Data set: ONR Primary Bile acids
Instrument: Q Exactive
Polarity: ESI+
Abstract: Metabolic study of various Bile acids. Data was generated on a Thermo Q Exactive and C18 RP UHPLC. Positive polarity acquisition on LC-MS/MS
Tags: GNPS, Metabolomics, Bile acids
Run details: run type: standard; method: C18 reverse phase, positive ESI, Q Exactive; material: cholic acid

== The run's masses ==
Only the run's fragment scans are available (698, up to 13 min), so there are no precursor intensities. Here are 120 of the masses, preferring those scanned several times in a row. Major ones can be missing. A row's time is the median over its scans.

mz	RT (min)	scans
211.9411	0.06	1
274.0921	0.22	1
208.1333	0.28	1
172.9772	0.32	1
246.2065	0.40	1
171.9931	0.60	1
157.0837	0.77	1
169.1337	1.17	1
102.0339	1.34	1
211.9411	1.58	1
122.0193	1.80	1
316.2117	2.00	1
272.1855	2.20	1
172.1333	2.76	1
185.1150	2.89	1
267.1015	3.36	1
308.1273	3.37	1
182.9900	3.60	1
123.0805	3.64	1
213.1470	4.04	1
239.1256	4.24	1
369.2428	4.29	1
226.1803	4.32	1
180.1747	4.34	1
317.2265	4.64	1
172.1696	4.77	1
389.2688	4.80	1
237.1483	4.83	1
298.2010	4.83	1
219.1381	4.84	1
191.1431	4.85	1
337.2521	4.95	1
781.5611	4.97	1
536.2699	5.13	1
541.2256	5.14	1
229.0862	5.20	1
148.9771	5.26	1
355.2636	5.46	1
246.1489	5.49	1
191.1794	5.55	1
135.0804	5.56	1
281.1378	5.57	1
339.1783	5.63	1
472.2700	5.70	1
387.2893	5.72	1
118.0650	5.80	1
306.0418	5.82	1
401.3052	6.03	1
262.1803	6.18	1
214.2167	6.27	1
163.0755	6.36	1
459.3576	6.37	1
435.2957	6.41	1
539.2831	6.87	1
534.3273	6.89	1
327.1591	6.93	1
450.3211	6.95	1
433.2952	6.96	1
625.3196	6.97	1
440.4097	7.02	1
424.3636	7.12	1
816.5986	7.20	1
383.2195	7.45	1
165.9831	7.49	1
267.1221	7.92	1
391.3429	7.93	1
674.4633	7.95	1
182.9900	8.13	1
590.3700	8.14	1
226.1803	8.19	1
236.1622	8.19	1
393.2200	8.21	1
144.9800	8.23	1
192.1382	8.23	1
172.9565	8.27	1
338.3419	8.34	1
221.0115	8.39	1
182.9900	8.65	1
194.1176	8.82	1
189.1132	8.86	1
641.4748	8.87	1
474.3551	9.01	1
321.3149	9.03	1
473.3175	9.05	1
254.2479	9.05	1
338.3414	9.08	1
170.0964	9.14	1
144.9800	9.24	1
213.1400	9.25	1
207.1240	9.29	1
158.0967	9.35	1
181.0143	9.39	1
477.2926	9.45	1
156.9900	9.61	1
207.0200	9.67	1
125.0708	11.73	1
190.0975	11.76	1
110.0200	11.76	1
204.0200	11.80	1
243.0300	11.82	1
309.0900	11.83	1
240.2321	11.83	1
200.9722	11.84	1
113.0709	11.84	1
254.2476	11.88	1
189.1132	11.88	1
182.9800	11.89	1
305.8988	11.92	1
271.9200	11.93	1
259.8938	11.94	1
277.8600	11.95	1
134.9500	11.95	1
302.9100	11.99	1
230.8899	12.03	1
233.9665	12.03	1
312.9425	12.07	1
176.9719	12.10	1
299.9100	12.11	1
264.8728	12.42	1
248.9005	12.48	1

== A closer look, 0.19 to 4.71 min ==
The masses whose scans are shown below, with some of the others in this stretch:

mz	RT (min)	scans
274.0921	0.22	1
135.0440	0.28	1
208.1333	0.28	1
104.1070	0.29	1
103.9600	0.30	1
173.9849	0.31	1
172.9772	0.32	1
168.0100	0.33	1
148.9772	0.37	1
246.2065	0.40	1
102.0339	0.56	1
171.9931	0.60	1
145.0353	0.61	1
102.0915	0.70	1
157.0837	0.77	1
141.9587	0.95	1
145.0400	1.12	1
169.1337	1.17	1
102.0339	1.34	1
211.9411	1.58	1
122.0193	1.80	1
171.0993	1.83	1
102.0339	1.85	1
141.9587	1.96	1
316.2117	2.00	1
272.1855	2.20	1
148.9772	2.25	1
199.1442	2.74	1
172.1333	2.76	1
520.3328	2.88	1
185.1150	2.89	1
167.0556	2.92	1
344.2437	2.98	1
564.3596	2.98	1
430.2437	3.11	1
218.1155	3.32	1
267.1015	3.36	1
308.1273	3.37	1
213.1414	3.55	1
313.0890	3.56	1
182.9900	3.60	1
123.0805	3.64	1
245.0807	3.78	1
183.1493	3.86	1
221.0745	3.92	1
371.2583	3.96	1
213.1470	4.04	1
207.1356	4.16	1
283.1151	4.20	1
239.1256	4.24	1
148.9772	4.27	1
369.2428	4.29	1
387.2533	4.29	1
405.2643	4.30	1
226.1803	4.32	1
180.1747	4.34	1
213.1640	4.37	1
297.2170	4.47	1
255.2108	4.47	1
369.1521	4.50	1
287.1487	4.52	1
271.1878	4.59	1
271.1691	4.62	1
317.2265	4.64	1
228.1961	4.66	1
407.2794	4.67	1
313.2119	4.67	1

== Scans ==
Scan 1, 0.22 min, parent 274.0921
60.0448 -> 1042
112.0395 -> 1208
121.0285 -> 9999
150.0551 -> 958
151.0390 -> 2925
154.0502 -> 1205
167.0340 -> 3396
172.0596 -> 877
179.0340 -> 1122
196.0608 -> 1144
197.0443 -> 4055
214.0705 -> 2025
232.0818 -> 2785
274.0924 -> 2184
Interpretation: C11H16NO7+; most likely C11H19NO9 as [M+H-2H2O]+. No structure assigned.
Assigned peaks:
274.0924: precursor
232.0818: C9H14NO6+ loss of C2H2O
214.0705: C9H12NO5+ loss of C2H4O2
197.0443: C9H9O5+ loss of C2H7NO2
196.0608: C9H10NO4+ loss of C2H6O3
179.0340: C9H7O4+
172.0596: C7H10NO4+ loss of C4H6O3
167.0340: C8H7O4+ loss of C3H9NO3
154.0502: C7H8NO3+ loss of C4H8O4
151.0390: C8H7O3+ loss of C3H9NO4
150.0551: C8H8NO2+ loss of C3H8O5
121.0285: C7H5O2+ loss of C4H11NO5
112.0395: C5H6NO2+ loss of C6H10O5
60.0448: C2H6NO+

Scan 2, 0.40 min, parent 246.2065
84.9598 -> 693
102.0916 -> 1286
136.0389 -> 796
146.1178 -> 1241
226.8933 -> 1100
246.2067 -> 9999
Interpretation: C13H28NO3+; most likely C13H27NO3 as [M+H]+. No structure assigned.

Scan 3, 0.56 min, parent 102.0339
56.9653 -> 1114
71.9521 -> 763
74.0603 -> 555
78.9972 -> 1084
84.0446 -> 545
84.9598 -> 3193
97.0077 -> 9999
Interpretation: Unassigned.

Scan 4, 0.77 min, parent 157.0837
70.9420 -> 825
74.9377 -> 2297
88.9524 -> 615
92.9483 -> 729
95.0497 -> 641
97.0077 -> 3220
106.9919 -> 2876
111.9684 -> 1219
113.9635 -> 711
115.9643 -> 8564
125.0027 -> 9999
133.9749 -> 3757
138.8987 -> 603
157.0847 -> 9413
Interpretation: Ion formula probably C6H14NaO3+. The call may need more than this one scan. Some main peaks are unassigned, so the spectrum may be mixed.

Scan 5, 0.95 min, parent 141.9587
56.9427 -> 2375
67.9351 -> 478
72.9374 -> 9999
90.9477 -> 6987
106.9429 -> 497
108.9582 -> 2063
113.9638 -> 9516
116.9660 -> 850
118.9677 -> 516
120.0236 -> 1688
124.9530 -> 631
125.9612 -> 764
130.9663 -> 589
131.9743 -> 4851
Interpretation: Reads as inorganic or metal-containing ion.

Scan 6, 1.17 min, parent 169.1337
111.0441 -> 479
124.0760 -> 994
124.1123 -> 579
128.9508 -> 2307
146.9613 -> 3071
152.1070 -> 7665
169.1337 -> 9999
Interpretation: Ion formula C9H17N2O+; adduct and structure open.
Assigned peaks:
169.1337: precursor
152.1070: C9H14NO+ loss of NH3
124.1123: C8H14N+ loss of CH3NO
124.0760: C7H10NO+ loss of C2H7N

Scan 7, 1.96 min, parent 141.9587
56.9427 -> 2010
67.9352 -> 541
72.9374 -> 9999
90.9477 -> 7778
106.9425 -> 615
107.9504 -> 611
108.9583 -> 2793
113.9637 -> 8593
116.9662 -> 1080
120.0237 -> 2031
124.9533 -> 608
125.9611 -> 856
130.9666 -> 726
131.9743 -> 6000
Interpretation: Reads as inorganic or metal-containing ion.

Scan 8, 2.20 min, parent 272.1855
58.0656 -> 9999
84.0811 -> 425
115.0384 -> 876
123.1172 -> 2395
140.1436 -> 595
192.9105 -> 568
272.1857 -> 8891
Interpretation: C14H26NO4+; most likely C14H25NO4 as [M+H]+. No structure assigned. Likely class: Fatty Acyls.
Structure candidates for C14H25NO4 [M+H]+, most likely first:
COC(=O)CCC(=O)OC1CC(C)(C)NC(C)(C)C1: 0.25
CC1(C)CC(OC(=O)CCCC(=O)O)CC(C)(C)N1: 0.23
CC(CC(=O)OC1CC(C)(C)NC(C)(C)C1)C(=O)O: 0.04
not listed: 0.48
Assigned peaks:
272.1857: precursor
140.1436: C9H18N+ loss of C5H8O4
123.1172: C9H15+ loss of C5H11NO4
115.0384: C5H7O3+ loss of C9H19NO
84.0811: C5H10N+ loss of C9H16O4
58.0656: C3H8N+

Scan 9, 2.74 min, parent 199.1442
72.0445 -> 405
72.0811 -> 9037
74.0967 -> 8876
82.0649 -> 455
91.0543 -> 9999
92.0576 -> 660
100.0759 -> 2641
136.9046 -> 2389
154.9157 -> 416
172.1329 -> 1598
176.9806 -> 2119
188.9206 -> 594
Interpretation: Ion formula C10H19N2O2+; adduct and structure open.
Assigned peaks:
172.1329: C9H18NO2+ loss of HCN
100.0759: C5H10NO+ loss of C5H9NO
91.0543: C7H7+
82.0649: C5H8N+ loss of C5H11NO2
74.0967: C4H12N+ loss of C6H7NO2
72.0811: C4H10N+ loss of C6H9NO2
72.0445: C3H6NO+ loss of C7H13NO

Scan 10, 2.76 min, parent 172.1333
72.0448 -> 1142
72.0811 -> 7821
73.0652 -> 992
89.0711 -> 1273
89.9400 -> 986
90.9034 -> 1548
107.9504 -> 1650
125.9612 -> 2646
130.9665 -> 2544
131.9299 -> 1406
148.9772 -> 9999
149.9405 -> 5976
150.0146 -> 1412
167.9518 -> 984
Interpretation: Ion formula probably C9H18NO2+. Some main peaks are unassigned, so the spectrum may be mixed.

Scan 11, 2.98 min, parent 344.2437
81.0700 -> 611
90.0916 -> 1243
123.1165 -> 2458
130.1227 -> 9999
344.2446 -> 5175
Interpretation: C18H34NO5+; most likely C18H33NO5 as [M+H]+. No structure assigned.
Assigned peaks:
344.2446: precursor
130.1227: C7H16NO+
123.1165: C9H15+
90.0916: C4H12NO+
81.0700: C6H9+

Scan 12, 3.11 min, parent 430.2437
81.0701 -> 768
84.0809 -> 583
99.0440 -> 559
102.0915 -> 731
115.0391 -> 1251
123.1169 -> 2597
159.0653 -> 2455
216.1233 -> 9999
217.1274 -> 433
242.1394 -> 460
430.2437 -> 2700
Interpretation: Ion formula C21H36NO8+; adduct and structure open. Likely class: Carboxylic acids and derivatives.
Assigned peaks:
430.2437: precursor
242.1394: C12H20NO4+ loss of C9H16O4
216.1233: C10H18NO4+
159.0653: C7H11O4+
123.1169: C9H15+
115.0391: C5H7O3+
102.0915: C5H12NO+
99.0440: C5H7O2+
84.0809: C5H10N+
81.0701: C6H9+

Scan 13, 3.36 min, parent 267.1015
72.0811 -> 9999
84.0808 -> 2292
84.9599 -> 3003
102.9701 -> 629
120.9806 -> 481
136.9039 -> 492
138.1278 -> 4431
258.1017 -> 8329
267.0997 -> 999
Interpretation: No annotation.

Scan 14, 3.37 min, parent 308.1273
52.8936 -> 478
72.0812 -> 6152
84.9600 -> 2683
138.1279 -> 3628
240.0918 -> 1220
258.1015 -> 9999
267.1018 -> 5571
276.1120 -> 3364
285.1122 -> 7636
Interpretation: Unknown.

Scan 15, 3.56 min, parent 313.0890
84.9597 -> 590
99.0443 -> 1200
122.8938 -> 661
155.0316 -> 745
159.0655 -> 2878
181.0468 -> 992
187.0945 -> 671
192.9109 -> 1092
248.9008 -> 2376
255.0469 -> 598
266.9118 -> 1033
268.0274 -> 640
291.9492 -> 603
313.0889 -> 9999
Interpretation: C12H18NaO8+; most likely C12H18O8 as [M+Na]+. No structure assigned.

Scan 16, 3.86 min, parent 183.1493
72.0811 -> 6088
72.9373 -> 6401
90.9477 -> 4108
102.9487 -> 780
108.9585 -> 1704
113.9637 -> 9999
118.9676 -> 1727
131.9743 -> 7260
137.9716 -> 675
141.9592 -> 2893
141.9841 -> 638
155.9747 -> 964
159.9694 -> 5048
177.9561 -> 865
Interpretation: Reads as inorganic or metal-containing ion.

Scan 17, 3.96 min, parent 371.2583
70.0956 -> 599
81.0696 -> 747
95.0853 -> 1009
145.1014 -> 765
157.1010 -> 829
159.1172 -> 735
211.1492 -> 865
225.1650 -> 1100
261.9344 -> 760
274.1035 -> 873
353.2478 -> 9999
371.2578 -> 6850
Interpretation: Ion formula C24H35O3+; adduct and structure open.
Assigned peaks:
371.2578: precursor
353.2478: C24H33O2+ loss of H2O
225.1650: C17H21+ loss of C7H14O3
211.1492: C16H19+ loss of C8H16O3
159.1172: C12H15+
157.1010: C12H13+
145.1014: C11H13+
95.0853: C7H11+
81.0696: C6H9+

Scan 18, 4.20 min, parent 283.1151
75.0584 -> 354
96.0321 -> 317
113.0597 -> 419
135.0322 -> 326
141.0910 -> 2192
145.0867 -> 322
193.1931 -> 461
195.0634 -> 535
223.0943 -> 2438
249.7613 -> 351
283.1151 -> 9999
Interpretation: Ion formula C12H20NaO6+; adduct and structure open.
Structure candidates for C12H20O6 [M+Na]+, most likely first:
methyl 5-acetyloxy-2-(acetyloxymethyl)hexanoate, COC(=O)C(CCC(C)OC(C)=O)COC(C)=O: 0.11
not listed: 0.89
Assigned peaks:
283.1151: precursor
223.0943: C10H16NaO4+ loss of C2H4O2
195.0634: C8H12NaO4+ loss of C4H8O2
145.0867: C7H13O3+ loss of C5H7NaO3
141.0910: C8H13O2+ loss of C4H7NaO4
113.0597: C6H9O2+ loss of C6H11NaO4

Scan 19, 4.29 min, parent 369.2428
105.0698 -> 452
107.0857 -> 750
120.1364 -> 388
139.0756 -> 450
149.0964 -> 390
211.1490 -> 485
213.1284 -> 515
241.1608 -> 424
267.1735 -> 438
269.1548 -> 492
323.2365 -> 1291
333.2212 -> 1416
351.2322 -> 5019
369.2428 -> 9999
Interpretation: Ion formula C24H33O3+; adduct and structure open. Likely class: Steroids and steroid derivatives.
Assigned peaks:
369.2428: precursor
351.2322: C24H31O2+ loss of H2O
333.2212: C24H29O+ loss of 2 H2O
323.2365: C23H31O+ loss of CH2O2
269.1548: C18H21O2+ loss of C6H12O
213.1284: C15H17O+ loss of C9H16O2
211.1490: C16H19+ loss of C8H14O3
149.0964: C10H13O+
139.0756: C8H11O2+
107.0857: C8H11+
105.0698: C8H9+

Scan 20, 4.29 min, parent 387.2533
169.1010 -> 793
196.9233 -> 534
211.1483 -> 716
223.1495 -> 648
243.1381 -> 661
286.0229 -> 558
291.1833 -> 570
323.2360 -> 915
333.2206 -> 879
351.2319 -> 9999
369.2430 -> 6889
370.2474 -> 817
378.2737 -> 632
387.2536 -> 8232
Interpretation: Tentatively Bufalin, CC12CCC(O)CC1CCC1C2CCC2(C)C(c3ccc(=O)oc3)CCC12O or a related isomer (C24H34O4, [M+H]+). Likely class: Steroids and steroid derivatives.
Structure candidates, most likely first:
Bufalin, CC12CCC(O)CC1CCC1C2CCC2(C)C(c3ccc(=O)oc3)CCC12O as [M+H]+: 0.37
12alpha-hydroxy-3-oxochola-4,6-dien-24-oate, CC(CCC(=O)O)C1CCC2C3C=CC4=CC(=O)CCC4(C)C3CC(O)C12C as [M+H]+: 0.14
3alpha,12alpha-Dihydroxy-6-oxo-5beta-chol-7-en-24-oic Acid, CC(CCC(=O)O)C1CCC2C3=CC(=O)C4CC(O)CCC4(C)C3CC(O)C21C as [M+H-H2O]+: 0.10
not listed: 0.39
Assigned peaks:
387.2536: precursor
369.2430: C24H33O3+ loss of H2O
351.2319: C24H31O2+ loss of 2 H2O
333.2206: C24H29O+ loss of 3 H2O
243.1381: C16H19O2+ loss of C8H16O2
211.1483: C16H19+ loss of C8H16O4
169.1010: C13H13+

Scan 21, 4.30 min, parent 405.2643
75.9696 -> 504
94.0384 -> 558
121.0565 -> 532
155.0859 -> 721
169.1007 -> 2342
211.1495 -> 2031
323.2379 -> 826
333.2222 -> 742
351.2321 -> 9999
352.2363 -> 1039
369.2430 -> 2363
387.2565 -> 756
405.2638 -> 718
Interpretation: C24H37O5+; most likely C24H36O5 as [M+H]+. No structure assigned. Likely class: Steroids and steroid derivatives.
Structure candidates for C24H36O5 [M+H]+, most likely first:
7beta-hydroxy-3,12-dioxo-5beta-cholan-24-oate, CC(CCC(=O)O)C1CCC2C3C(O)CC4CC(=O)CCC4(C)C3CC(=O)C12C: 0.08
CC(CCC(=O)O)C1CC(=O)C2=C3CCC4CC(O)CCC4(C)C3CC(O)C21C: 0.08
not listed: 0.84
Assigned peaks:
405.2638: precursor
369.2430: C24H33O3+ loss of 2 H2O
351.2321: C24H31O2+ loss of 3 H2O
333.2222: C24H29O+
323.2379: C23H31O+
169.1007: C13H13+
155.0859: C12H11+

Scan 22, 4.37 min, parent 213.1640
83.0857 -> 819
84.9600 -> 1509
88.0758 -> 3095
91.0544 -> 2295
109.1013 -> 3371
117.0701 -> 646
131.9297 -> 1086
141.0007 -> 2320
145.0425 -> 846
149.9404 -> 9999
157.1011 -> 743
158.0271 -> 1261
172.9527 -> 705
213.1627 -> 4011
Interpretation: Ion formula C16H21+; adduct and structure open. A better scan would help confirm this. Some main peaks are unassigned, so the spectrum may be mixed.

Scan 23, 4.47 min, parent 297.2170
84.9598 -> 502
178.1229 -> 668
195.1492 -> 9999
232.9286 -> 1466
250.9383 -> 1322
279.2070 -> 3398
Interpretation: C16H29N2O3+; most likely C16H28N2O3 as [M+H]+. No structure assigned.
Assigned peaks:
279.2070: C16H27N2O2+ loss of H2O
195.1492: C11H19N2O+ loss of C5H10O2
178.1229: C11H16NO+ loss of C5H13NO2

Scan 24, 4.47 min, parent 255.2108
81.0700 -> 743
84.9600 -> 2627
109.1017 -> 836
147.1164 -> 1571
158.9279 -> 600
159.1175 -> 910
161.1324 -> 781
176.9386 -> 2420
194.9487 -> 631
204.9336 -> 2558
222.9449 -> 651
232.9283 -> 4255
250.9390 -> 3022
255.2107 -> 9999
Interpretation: Ion formula probably C19H27+. The call may need more than this one scan. Some main peaks are unassigned, so the spectrum may be mixed.

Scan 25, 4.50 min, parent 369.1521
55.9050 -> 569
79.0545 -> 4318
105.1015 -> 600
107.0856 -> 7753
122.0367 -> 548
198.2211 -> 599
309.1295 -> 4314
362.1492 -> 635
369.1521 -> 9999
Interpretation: C16H26NaO8+; most likely C16H26O8 as [M+Na]+. No structure assigned.
Structure candidates for C16H26O8 [M+Na]+, most likely first:
3,6,8-triacetyloxyoctyl acetate, CC(=O)OCCC(CCC(CCOC(C)=O)OC(C)=O)OC(C)=O: 0.36
[6-acetyloxy-2,5-bis(acetyloxymethyl)hexyl] acetate, CC(=O)OCC(CCC(COC(C)=O)COC(C)=O)COC(C)=O: 0.07
(3,5,6-triacetyloxy-2-methylheptyl) acetate, CC(=O)OCC(C)C(CC(OC(C)=O)C(C)OC(C)=O)OC(C)=O: 0.06
not listed: 0.51
Assigned peaks:
369.1521: precursor
107.0856: C8H11+
79.0545: C6H7+

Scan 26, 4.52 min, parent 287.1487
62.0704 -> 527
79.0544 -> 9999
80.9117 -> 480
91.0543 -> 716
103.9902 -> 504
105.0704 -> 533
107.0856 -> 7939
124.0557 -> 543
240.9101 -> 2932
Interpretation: C14H23O6+; most likely C14H22O6 as [M+H]+. No structure assigned.
Assigned peaks:
107.0856: C8H11+ loss of C6H12O6
105.0704: C8H9+ loss of C6H14O6
91.0543: C7H7+ loss of C7H16O6
79.0544: C6H7+

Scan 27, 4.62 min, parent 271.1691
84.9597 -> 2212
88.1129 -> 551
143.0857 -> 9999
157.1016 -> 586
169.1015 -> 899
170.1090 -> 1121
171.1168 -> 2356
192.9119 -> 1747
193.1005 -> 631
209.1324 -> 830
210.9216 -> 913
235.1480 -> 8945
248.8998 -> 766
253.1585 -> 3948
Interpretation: Ion formula C18H23O2+; adduct and structure open.
Assigned peaks:
253.1585: C18H21O+ loss of H2O
235.1480: C18H19+ loss of 2 H2O
209.1324: C16H17+ loss of C2H6O2
193.1005: C15H13+
171.1168: C13H15+ loss of C5H8O2
170.1090: C13H14+•
169.1015: C13H13+ loss of C5H10O2
157.1016: C12H13+ loss of C6H10O2
143.0857: C11H11+ loss of C7H12O2

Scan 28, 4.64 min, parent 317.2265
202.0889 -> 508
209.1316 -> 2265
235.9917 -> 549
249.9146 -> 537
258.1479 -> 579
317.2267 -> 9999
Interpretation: Ion formula probably C24H29+. Possibly formed in the source.

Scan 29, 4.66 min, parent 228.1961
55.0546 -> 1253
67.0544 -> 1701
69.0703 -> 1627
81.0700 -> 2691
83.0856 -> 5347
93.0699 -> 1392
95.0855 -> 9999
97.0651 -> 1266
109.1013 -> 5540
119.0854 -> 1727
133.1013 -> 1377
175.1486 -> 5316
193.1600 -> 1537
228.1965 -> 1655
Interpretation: Ion formula C13H26NO2+; adduct and structure open.
Assigned peaks:
228.1965: precursor
175.1486: C13H19+ loss of 2 H2O + NH3
133.1013: C10H13+
119.0854: C9H11+
109.1013: C8H13+ loss of C5H13NO2
97.0651: C6H9O+ loss of C7H17NO
95.0855: C7H11+ loss of C6H15NO2
93.0699: C7H9+
83.0856: C6H11+ loss of C7H15NO2
81.0700: C6H9+ loss of C7H17NO2
69.0703: C5H9+ loss of C8H17NO2
67.0544: C5H7+ loss of C8H19NO2
55.0546: C4H7+ loss of C9H19NO2

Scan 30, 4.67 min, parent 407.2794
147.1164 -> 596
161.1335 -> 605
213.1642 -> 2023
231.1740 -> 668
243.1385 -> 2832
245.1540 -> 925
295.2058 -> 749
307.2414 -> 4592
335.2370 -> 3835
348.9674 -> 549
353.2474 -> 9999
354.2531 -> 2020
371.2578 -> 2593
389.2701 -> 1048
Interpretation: [M+H]+ of C24H38O5. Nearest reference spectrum 3-alpha-7-beta-12-keto, CC(CCC(=O)O)C1CCC2C3C(O)CC4CC(O)CCC4(C)C3CC(=O)C12C; the fit is partial, so an isomer is as likely.
Assigned peaks:
389.2701: C24H37O4+ loss of H2O
371.2578: C24H35O3+ loss of 2 H2O
353.2474: C24H33O2+ loss of 3 H2O
335.2370: C24H31O+
307.2414: C23H31+
295.2058: C21H27O+
245.1540: C16H21O2+ loss of C8H18O3
231.1740: C16H23O+ loss of C8H16O4
213.1642: C16H21+ loss of C8H18O5
161.1335: C12H17+
147.1164: C11H15+

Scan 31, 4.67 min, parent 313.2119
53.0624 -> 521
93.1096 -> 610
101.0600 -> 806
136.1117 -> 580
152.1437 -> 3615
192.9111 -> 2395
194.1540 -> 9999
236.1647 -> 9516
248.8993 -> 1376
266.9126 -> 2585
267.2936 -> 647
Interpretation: Ion formula probably C16H29N2O4+. Another ion of the same compound would help confirm this.
Assigned peaks:
236.1647: C14H22NO2+ loss of C2H7NO2
194.1540: C12H20NO+ loss of C4H9NO3
152.1437: C10H18N+ loss of C6H11NO4
136.1117: C9H14N+ loss of C7H15NO4
101.0600: C5H9O2+

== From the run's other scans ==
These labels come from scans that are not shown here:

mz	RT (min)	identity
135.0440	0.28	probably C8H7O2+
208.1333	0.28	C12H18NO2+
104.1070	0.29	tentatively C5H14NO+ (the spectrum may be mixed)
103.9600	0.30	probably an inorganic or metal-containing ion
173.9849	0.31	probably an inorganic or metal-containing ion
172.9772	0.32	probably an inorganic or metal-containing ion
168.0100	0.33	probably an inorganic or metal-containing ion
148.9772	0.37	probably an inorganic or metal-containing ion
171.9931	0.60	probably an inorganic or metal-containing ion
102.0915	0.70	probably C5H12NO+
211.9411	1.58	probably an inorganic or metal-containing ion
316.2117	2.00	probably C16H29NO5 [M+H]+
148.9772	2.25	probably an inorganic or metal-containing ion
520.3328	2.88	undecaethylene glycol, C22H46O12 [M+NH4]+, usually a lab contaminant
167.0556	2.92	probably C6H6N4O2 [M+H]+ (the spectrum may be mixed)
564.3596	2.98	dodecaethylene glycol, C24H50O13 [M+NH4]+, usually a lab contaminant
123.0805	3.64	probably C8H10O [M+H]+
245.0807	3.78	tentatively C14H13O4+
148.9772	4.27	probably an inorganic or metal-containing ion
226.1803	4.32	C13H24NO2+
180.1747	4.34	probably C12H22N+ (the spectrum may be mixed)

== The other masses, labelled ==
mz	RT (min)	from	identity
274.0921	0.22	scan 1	probably C11H19NO9 [M+H-2H2O]+
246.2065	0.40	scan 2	probably C13H27NO3 [M+H]+
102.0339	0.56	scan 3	unlabelled
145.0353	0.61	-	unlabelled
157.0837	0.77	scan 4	tentatively C6H14NaO3+ (the spectrum may be mixed)
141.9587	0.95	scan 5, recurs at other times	probably an inorganic or metal-containing ion (perhaps background, or a peak's tail)
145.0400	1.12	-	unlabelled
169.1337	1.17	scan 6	C9H17N2O+
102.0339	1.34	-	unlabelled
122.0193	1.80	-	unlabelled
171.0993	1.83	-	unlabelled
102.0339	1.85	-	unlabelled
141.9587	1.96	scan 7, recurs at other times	probably an inorganic or metal-containing ion (perhaps background, or a peak's tail)
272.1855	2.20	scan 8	probably C14H25NO4 [M+H]+
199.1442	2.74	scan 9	C10H19N2O2+
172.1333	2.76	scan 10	tentatively C9H18NO2+ (the spectrum may be mixed)
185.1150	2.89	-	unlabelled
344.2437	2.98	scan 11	probably C18H33NO5 [M+H]+
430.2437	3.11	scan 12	C21H36NO8+
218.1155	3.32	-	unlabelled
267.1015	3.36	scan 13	unlabelled
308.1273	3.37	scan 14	unlabelled
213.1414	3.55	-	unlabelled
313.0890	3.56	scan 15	probably C12H18O8 [M+Na]+
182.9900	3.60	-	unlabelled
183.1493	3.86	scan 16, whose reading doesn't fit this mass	unlabelled
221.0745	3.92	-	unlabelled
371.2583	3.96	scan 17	C24H35O3+
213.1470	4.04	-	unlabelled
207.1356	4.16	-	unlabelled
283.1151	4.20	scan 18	C12H20NaO6+
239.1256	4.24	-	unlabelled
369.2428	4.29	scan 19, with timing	probably [M+H-H2O]+ of the molecule that gives 387.2533 (tentatively Bufalin or an isomer)
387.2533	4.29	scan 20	tentatively Bufalin or an isomer, C24H34O4 [M+H]+
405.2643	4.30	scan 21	probably C24H36O5 [M+H]+
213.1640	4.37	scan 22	probably C16H21+ (the spectrum may be mixed)
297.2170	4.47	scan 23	probably C16H28N2O3 [M+H]+
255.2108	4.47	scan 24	tentatively C19H27+ (the spectrum may be mixed)
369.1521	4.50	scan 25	probably C16H26O8 [M+Na]+
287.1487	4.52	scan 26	probably C14H22O6 [M+H]+
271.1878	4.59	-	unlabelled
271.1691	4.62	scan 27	C18H23O2+
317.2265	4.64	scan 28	tentatively C24H29+
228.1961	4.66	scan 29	C13H26NO2+
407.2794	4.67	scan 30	tentatively 3-alpha-7-beta-12-keto or an isomer, C24H38O5 [M+H]+
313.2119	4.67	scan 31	tentatively C16H29N2O4+

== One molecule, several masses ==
- At 4.29 min, 2 masses probably come from one molecule, tentatively Bufalin or an isomer (C24H34O4): 387.2533 [M+H]+ and 369.2428 [M+H-H2O]+.